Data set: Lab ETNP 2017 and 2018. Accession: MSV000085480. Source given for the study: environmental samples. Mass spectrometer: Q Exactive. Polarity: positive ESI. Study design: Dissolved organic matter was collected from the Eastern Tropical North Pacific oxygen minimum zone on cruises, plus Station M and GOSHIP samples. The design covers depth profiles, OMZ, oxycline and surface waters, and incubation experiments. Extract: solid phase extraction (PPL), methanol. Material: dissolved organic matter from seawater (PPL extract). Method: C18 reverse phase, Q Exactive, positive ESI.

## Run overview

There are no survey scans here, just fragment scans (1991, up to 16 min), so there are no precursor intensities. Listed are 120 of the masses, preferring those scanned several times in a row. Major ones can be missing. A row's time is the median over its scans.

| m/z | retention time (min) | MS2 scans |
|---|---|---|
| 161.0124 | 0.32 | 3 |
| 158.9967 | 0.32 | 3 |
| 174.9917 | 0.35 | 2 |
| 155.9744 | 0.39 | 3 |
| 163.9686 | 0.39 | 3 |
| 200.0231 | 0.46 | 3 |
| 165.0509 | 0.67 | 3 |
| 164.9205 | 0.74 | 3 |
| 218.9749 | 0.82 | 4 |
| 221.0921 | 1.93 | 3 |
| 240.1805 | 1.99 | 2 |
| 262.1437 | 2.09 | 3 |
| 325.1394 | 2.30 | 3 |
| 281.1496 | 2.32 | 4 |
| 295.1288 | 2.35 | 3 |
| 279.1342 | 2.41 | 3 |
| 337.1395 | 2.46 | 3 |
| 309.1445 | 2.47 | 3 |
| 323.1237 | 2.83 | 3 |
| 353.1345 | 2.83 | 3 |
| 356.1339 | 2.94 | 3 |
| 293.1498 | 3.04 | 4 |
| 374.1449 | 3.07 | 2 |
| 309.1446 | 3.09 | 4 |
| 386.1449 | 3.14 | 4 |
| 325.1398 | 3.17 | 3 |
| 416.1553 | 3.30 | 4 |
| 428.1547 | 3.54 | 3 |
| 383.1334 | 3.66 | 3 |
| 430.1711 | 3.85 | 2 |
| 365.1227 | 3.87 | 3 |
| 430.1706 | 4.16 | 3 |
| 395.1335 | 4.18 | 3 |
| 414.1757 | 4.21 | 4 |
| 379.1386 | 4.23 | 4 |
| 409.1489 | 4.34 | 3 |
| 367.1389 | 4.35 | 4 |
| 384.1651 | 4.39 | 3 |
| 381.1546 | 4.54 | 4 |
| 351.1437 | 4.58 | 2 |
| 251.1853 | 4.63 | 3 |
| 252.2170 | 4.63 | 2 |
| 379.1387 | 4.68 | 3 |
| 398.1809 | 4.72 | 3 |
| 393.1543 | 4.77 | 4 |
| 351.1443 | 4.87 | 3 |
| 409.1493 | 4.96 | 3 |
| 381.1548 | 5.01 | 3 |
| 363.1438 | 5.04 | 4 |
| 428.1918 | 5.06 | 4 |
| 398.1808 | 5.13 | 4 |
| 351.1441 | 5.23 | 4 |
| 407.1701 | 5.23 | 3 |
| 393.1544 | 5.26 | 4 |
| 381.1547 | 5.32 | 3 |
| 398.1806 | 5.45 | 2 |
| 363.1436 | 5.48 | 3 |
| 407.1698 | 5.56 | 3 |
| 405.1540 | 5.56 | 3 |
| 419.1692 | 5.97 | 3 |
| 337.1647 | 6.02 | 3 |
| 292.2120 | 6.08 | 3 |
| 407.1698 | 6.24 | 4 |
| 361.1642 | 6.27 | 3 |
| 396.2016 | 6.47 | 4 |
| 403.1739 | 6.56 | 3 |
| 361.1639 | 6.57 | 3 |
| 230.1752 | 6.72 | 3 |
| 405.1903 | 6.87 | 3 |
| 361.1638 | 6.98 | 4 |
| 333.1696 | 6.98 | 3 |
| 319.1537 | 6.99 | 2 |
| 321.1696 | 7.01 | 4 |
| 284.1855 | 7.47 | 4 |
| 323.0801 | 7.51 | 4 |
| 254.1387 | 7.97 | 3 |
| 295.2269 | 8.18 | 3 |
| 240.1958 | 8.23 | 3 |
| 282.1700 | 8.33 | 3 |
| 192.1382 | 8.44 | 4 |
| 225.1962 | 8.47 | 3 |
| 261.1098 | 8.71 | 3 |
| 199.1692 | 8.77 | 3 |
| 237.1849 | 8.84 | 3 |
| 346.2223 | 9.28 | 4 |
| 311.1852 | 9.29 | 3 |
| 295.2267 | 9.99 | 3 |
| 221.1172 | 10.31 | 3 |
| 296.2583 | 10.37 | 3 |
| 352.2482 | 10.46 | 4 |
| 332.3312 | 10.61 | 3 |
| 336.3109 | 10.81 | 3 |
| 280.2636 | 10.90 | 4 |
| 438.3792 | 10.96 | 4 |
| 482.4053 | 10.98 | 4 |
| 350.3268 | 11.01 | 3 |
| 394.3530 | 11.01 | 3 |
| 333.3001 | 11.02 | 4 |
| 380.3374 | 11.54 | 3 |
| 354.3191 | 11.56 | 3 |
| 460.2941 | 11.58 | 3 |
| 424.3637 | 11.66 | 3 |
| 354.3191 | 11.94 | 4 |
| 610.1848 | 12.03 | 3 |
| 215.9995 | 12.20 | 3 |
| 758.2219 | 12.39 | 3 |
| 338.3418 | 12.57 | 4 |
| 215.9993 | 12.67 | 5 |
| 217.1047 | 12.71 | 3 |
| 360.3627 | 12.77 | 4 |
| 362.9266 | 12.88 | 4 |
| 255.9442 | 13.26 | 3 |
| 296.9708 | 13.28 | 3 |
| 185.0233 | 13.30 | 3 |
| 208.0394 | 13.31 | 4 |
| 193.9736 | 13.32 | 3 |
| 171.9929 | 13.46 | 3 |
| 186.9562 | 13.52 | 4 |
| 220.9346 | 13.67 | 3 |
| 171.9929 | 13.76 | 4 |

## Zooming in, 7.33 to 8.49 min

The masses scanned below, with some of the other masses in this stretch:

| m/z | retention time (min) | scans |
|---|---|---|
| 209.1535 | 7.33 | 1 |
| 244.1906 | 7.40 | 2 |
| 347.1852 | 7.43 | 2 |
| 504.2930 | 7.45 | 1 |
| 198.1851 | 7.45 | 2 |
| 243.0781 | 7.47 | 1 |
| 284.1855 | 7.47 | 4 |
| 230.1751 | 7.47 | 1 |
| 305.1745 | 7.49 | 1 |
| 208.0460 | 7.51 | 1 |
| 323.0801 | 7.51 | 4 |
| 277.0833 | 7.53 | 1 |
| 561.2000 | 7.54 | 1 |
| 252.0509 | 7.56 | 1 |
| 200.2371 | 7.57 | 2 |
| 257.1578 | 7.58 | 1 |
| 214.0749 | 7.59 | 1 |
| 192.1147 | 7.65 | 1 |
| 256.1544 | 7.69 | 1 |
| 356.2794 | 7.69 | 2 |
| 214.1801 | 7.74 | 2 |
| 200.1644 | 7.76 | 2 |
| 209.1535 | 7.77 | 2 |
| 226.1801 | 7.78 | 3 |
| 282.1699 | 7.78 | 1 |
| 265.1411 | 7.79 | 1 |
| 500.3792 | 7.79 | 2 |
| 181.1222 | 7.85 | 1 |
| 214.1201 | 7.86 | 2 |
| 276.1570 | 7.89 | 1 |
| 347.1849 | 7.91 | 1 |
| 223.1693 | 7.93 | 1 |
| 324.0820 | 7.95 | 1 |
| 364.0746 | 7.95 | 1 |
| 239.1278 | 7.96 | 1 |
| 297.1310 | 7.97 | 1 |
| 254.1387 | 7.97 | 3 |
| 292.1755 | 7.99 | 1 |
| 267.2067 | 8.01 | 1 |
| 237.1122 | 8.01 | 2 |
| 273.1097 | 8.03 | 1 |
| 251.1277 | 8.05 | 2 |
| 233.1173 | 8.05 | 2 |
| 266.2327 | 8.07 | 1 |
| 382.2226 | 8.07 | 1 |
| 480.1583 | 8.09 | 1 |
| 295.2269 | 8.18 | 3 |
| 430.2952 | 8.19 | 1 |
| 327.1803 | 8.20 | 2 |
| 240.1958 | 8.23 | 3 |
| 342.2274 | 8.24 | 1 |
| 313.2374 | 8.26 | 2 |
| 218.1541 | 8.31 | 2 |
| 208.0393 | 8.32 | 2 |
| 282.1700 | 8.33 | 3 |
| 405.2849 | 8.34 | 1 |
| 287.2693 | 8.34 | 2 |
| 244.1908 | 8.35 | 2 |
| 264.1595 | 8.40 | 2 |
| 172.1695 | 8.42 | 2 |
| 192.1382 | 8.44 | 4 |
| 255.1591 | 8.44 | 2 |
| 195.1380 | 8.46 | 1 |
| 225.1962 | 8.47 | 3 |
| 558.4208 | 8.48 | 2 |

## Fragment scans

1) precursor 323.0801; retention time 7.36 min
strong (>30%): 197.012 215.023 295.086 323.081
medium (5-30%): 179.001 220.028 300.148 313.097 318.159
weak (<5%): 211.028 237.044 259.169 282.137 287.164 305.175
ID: Likely metal adduct ion. This scan alone may not settle the call. Estimated probability 0.69.

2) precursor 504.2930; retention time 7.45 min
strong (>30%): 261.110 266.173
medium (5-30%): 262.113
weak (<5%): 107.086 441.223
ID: Ion formula probably C26H43NNaO7+. Estimated probability 0.61.
Peak assignments: 261.110 C13H18NaO4+; 266.173 C13H25NNaO3+

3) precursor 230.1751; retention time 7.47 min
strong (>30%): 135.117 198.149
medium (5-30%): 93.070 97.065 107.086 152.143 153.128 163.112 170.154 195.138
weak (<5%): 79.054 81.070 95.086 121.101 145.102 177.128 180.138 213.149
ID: Composition C12H24NO3+; not identified further. Estimated probability 1.00. Class: Fatty Acyls.
Peak assignments: 81.070 C6H9+; 93.070 C7H9+; 95.086 C7H11+; 97.065 C6H9O+; 107.086 C8H11+; 135.117 C10H15+; 152.143 C10H18N+; 153.128 C10H17O+; 163.112 C11H15O+; 170.154 C10H20NO+; 177.128 C12H17O+; 180.138 C11H18NO+; 195.138 C12H19O2+; 198.149 C11H20NO2+; 213.149 C12H21O3+

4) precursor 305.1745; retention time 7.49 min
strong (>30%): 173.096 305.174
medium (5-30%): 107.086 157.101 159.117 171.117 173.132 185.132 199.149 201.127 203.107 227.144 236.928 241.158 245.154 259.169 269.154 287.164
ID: Composition C18H25O4+; not identified further. Estimated probability 1.00.
Peak assignments: 107.086 C8H11+; 157.101 C12H13+; 159.117 C12H15+; 171.117 C13H15+; 173.096 C12H13O+; 173.132 C13H17+; 185.132 C14H17+; 199.149 C15H19+; 201.127 C14H17O+; 203.107 C13H15O2+; 241.158 C17H21O+; 245.154 C16H21O2+; 259.169 C17H23O2+; 269.154 C18H21O2+; 287.164 C18H23O3+; 305.174 C18H25O4+ (precursor)

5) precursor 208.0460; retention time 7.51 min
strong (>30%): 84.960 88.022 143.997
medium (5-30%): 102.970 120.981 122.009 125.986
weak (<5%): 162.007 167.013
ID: Likely formula C7H13NO2S2 ([M+H]+, ion C7H14NO2S2+). Much of the strong signal is not assigned to this ion.

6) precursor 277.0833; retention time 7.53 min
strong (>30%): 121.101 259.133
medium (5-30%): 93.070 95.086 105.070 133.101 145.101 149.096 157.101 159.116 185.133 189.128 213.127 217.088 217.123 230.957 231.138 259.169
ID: Low-mass fragments fit 157.101 C12H13+, 149.096 C10H13O+, 133.101 C10H13+, 121.101 C9H13+, 105.070 C8H9+, 95.086 C7H11+, 93.070 C7H9+.

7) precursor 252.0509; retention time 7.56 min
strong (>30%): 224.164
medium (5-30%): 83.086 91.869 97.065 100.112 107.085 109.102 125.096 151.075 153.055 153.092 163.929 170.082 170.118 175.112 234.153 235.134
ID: Low-mass fragments fit 153.055 C8H9O3+.

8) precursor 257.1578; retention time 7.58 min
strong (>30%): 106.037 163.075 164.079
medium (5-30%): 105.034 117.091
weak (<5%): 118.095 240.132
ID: Composition C13H22NO4+; not identified further. The selected precursor is its M+1 isotope peak.

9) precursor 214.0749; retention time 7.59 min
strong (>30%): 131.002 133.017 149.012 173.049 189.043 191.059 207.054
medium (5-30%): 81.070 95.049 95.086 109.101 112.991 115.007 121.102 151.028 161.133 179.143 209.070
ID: Likely calcium adduct ion: CaC8H16NO3+. Estimated probability 0.74.

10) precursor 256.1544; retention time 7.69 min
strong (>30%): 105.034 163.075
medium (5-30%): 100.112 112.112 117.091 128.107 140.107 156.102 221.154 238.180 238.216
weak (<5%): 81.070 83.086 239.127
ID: Likely formula C13H18O4 ([M+NH4]+, ion C13H22NO4+). Estimated probability 0.96. Class: Benzene and substituted derivatives.
Peak assignments: 83.086 C6H11+; 105.034 C7H5O+; 117.091 C6H13O2+; 156.102 C8H14NO2+; 163.075 C10H11O2+; 239.127 C13H19O4+

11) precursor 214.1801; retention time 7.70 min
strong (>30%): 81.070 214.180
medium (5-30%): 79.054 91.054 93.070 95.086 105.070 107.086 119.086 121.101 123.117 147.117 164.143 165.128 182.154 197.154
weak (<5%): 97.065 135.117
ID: Composition C12H24NO2+; not identified further. Estimated probability 1.00.
Peak assignments: 79.054 C6H7+; 81.070 C6H9+; 91.054 C7H7+; 93.070 C7H9+; 95.086 C7H11+; 97.065 C6H9O+; 105.070 C8H9+; 107.086 C8H11+; 119.086 C9H11+; 121.101 C9H13+; 123.117 C9H15+; 135.117 C10H15+; 147.117 C11H15+; 164.143 C11H18N+; 165.128 C11H17O+; 182.154 C11H20NO+; 197.154 C12H21O2+; 214.180 C12H24NO2+ (precursor)

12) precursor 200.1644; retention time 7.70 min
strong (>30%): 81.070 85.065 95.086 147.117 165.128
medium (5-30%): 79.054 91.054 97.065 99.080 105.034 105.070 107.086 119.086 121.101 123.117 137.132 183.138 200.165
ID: Composition C11H22NO2+; not identified further. Estimated probability 0.96.
Peak assignments: 79.054 C6H7+; 81.070 C6H9+; 85.065 C5H9O+; 91.054 C7H7+; 95.086 C7H11+; 97.065 C6H9O+; 99.080 C6H11O+; 105.070 C8H9+; 107.086 C8H11+; 119.086 C9H11+; 121.101 C9H13+; 123.117 C9H15+; 137.132 C10H17+; 147.117 C11H15+; 165.128 C11H17O+; 183.138 C11H19O2+; 200.165 C11H22NO2+ (precursor)

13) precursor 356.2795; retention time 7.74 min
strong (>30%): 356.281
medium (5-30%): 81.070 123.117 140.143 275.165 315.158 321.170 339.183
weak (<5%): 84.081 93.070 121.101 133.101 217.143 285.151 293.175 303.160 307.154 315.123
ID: Likely formula C20H37NO4 ([M+H]+, ion C20H38NO4+). Estimated probability 0.94. Class: Fatty Acyls.
Peak assignments: 81.070 C6H9+; 84.081 C5H10N+; 93.070 C7H9+; 121.101 C9H13+; 123.117 C9H15+; 133.101 C10H13+; 140.143 C9H18N+; 217.143 C11H21O4+; 356.281 C20H38NO4+ (precursor)

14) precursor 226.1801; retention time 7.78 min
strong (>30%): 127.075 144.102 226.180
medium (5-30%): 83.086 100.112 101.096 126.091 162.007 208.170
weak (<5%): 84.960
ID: Likely formula C13H23NO2 ([M+H]+, ion C13H24NO2+). Estimated probability 0.98.
Peak assignments: 83.086 C6H11+; 100.112 C6H14N+; 101.096 C6H13O+; 126.091 C7H12NO+; 127.075 C7H11O2+; 144.102 C7H14NO2+; 208.170 C13H22NO+; 226.180 C13H24NO2+ (precursor)

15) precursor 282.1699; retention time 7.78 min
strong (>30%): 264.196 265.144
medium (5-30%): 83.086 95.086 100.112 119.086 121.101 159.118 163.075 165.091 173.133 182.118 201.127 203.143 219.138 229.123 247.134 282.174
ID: Likely formula C15H20O4 ([M+NH4]+, ion C15H24NO4+). Estimated probability 0.97.
Peak assignments: 83.086 C6H11+; 95.086 C7H11+; 119.086 C9H11+; 121.101 C9H13+; 159.118 C12H15+; 163.075 C10H11O2+; 165.091 C10H13O2+; 173.133 C13H17+; 182.118 C10H16NO2+; 201.127 C14H17O+; 203.143 C14H19O+; 219.138 C14H19O2+; 229.123 C15H17O2+; 247.134 C15H19O3+; 265.144 C15H21O4+

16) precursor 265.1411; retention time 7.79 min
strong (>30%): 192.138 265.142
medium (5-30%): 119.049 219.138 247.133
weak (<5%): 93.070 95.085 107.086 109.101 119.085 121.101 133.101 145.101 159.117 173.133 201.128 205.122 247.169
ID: Ion formula probably C13H22NaO4+.

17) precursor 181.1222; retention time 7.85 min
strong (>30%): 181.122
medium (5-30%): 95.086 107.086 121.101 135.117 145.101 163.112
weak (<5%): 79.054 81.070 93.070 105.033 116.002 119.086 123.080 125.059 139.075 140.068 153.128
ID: Putatively Dihydroactinidiolide (C11H16O2, [M+H]+): C1(C)(C)CCCC2(C)OC(=O)C=C12. Class: Organoheterocyclic compounds > Benzofurans.
Peak assignments: 79.054 C6H7+; 81.070 C6H9+; 93.070 C7H9+; 95.086 C7H11+; 107.086 C8H11+; 119.086 C9H11+; 121.101 C9H13+; 123.080 C8H11O+; 125.059 C7H9O2+; 135.117 C10H15+; 139.075 C8H11O2+; 145.101 C11H13+; 153.128 C10H17O+; 163.112 C11H15O+; 181.122 C11H17O2+ (precursor)

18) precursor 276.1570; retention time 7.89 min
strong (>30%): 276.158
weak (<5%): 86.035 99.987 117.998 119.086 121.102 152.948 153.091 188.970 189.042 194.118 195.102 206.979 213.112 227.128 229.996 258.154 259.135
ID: Composition C14H23NNaO3+; not identified further. Another ion of the same compound would help confirm this.

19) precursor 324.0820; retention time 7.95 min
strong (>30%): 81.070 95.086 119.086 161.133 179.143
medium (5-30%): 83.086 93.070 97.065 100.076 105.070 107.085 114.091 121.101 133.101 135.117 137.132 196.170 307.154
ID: Candidate ion formulas, none certain: C16H19ClNO2S+, score 0.88. If right, neutral C16H18ClNO2S, [M+H]+. Under C16H19ClNO2S+: assigned product ions: 161.133 C12H17+, 137.132 C10H17+, 135.117 C10H15+, 133.101 C10H13+, 121.101 C9H13+, 119.086 C9H11+, 114.091 C6H12NO+, 107.085 C8H11+, 105.070 C8H9+, 100.076 C5H10NO+, 97.065 C6H9O+, 95.086 C7H11+, 93.070 C7H9+, 83.086 C6H11+, 81.070 C6H9+.

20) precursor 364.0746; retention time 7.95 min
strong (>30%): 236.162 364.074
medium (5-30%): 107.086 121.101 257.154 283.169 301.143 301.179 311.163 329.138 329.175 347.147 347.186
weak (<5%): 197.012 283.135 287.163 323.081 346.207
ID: Low-mass fragments fit 121.101 C9H13+, 107.086 C8H11+.

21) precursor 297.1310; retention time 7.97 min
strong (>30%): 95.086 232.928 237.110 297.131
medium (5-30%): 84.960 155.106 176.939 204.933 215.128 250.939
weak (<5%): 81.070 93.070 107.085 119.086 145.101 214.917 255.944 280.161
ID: Likely formula C13H22O6 ([M+Na]+, ion C13H22NaO6+). Estimated probability 0.96. Class: Carboxylic acids and derivatives.
Peak assignments: 81.070 C6H9+; 93.070 C7H9+; 95.086 C7H11+; 107.085 C8H11+; 119.086 C9H11+; 145.101 C11H13+; 155.106 C9H15O2+; 215.128 C11H19O4+; 237.110 C11H18NaO4+; 297.131 C13H22NaO6+ (precursor)
Structure candidates for C13H22O6 [M+Na]+, most likely first: 14% 2,2-bis(acetyloxymethyl)pentyl acetate, CCCC(COC(C)=O)(COC(C)=O)COC(C)=O; 6% 4,7-diacetyloxyheptyl acetate, CC(=O)OCCCC(CCCOC(C)=O)OC(C)=O; 6% (3,5-diacetyloxy-2,4-dimethylpentyl) acetate, CC(=O)OCC(C)C(OC(C)=O)C(C)COC(C)=O; 6% CCCCC(OC(C)=O)C(COC(C)=O)OC(C)=O (in silico); 68% something else

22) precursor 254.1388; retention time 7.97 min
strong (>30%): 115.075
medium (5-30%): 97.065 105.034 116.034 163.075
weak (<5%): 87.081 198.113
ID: Composition C13H20NO4+; not identified further. Estimated probability 1.00. Class: Benzene and substituted derivatives.
Peak assignments: 97.065 C6H9O+; 105.034 C7H5O+; 115.075 C6H11O2+; 163.075 C10H11O2+

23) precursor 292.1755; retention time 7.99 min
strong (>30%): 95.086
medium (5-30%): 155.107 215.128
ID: Appears at about the same time as scan 21, and the two masses fit one molecule, C13H22O6, as [M+Na]+ there and [M+NH4]+ here. So this ion is probably C13H26NO6+.
Peak assignments: 95.086 C7H11+; 155.107 C9H15O2+; 215.128 C11H19O4+

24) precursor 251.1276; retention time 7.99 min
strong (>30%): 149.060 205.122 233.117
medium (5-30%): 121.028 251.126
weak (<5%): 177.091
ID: Likely formula C14H18O4 ([M+H]+, ion C14H19O4+). Estimated probability 1.00. Class: Organooxygen compounds.
Peak assignments: 121.028 C7H5O2+; 149.060 C9H9O2+; 177.091 C11H13O2+; 205.122 C13H17O2+; 233.117 C14H17O3+; 251.126 C14H19O4+ (precursor)
Structure candidates for C14H18O4 [M+H]+, most likely first: 22% 5-(4-ethoxyphenyl)-3-methyl-5-oxopentanoic acid, CCOc1ccc(C(=O)CC(C)CC(=O)O)cc1; 17% 6-(4-ethoxyphenyl)-6-oxohexanoic acid, CCOc1ccc(C(=O)CCCCC(=O)O)cc1; 61% something else

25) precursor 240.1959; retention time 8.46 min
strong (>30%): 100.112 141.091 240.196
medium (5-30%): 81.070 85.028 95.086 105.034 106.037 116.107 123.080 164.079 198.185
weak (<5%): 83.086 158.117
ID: Likely formula C14H25NO2 ([M+H]+, ion C14H26NO2+). Estimated probability 0.76.
Peak assignments: 81.070 C6H9+; 83.086 C6H11+; 85.028 C4H5O2+; 95.086 C7H11+; 100.112 C6H14N+; 105.034 C7H5O+; 116.107 C6H14NO+; 123.080 C8H11O+; 141.091 C8H13O2+; 158.117 C8H16NO2+; 198.185 C12H24NO+; 240.196 C14H26NO2+ (precursor)

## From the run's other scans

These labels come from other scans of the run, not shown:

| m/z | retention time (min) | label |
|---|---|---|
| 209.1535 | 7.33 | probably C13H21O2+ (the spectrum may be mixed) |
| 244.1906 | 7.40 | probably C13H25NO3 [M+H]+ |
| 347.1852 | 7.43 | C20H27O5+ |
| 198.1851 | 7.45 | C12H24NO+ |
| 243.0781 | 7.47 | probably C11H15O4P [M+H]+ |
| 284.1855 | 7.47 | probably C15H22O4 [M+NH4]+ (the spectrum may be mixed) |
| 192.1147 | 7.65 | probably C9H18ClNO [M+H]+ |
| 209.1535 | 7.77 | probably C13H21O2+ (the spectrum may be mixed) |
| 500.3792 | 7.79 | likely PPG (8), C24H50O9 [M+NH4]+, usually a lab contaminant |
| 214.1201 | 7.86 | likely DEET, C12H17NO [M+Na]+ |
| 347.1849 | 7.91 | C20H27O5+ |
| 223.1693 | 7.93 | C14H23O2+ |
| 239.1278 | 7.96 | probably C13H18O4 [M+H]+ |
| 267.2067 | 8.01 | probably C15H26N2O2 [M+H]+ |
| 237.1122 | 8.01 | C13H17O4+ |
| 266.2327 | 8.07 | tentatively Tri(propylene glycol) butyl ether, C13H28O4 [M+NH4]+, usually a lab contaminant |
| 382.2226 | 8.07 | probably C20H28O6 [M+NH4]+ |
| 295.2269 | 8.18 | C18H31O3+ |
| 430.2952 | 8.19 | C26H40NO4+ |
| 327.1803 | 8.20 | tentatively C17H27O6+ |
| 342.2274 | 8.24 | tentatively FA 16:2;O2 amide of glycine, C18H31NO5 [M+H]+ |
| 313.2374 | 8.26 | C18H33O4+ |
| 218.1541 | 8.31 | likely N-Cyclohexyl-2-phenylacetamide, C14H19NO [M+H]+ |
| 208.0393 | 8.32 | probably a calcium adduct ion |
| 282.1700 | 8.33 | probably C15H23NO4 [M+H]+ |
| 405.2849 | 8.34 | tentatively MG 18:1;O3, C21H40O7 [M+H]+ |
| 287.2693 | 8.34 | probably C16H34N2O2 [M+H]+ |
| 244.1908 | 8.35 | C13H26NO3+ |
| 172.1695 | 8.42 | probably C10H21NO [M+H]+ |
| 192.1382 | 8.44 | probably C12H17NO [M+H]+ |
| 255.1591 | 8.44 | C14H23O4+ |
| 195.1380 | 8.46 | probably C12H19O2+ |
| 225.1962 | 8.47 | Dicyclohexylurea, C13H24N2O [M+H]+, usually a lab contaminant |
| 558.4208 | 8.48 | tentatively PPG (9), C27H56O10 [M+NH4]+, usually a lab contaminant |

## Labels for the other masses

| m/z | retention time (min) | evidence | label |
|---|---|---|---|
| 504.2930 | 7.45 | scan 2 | tentatively C26H43NNaO7+ |
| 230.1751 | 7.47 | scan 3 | C12H24NO3+ |
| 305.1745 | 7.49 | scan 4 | C18H25O4+ |
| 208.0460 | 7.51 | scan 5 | probably C7H13NO2S2 [M+H]+ (the spectrum may be mixed) |
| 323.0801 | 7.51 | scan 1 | probably a metal adduct ion |
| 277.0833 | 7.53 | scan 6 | unknown |
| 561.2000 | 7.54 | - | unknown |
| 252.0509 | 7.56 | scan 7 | unknown |
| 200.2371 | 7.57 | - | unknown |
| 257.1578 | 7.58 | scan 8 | perhaps an isotope peak of C13H22NO4+ |
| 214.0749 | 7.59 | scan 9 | probably a calcium adduct ion |
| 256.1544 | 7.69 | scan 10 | probably C13H18O4 [M+NH4]+ |
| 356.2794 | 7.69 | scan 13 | probably C20H37NO4 [M+H]+ |
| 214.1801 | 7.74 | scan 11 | C12H24NO2+ |
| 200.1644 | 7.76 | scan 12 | C11H22NO2+ |
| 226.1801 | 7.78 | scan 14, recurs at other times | probably C13H23NO2 [M+H]+ (perhaps background, or a peak's tail) |
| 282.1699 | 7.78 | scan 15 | probably C15H20O4 [M+NH4]+ |
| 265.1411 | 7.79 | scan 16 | tentatively C13H22NaO4+ |
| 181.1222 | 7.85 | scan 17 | putatively Dihydroactinidiolide, C11H16O2 [M+H]+ |
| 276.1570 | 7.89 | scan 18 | probably C14H23NNaO3+ |
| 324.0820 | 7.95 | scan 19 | unknown |
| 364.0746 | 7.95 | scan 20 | unknown |
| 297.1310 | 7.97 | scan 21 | probably C13H22O6 [M+Na]+ |
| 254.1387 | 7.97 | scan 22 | C13H20NO4+ |
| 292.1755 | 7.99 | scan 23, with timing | probably [M+NH4]+ of the molecule that gives 297.1310 (C13H22O6) |
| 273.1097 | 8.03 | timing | probably [M+Na]+ of the molecule that gives 251.1277 (C14H18O4) |
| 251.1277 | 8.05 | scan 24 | probably C14H18O4 [M+H]+ |
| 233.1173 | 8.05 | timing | probably [M+H-H2O]+ of the molecule that gives 251.1277 (C14H18O4) |
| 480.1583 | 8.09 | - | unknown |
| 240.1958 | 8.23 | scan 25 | probably C14H25NO2 [M+H]+ |
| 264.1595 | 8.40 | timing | probably [M+H-H2O]+ of the molecule that gives 282.1700 (C15H23NO4) |

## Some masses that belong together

- At 7.97 min, 2 masses probably come from one molecule, C13H22O6: 297.1310 [M+Na]+ and 292.1755 [M+NH4]+.
- At 8.05 min, 3 masses probably come from one molecule, C14H18O4: 251.1277 [M+H]+, 273.1097 [M+Na]+ and 233.1173 [M+H-H2O]+.
- At 8.33 min, 2 masses probably come from one molecule, C15H23NO4: 282.1700 [M+H]+ and 264.1595 [M+H-H2O]+.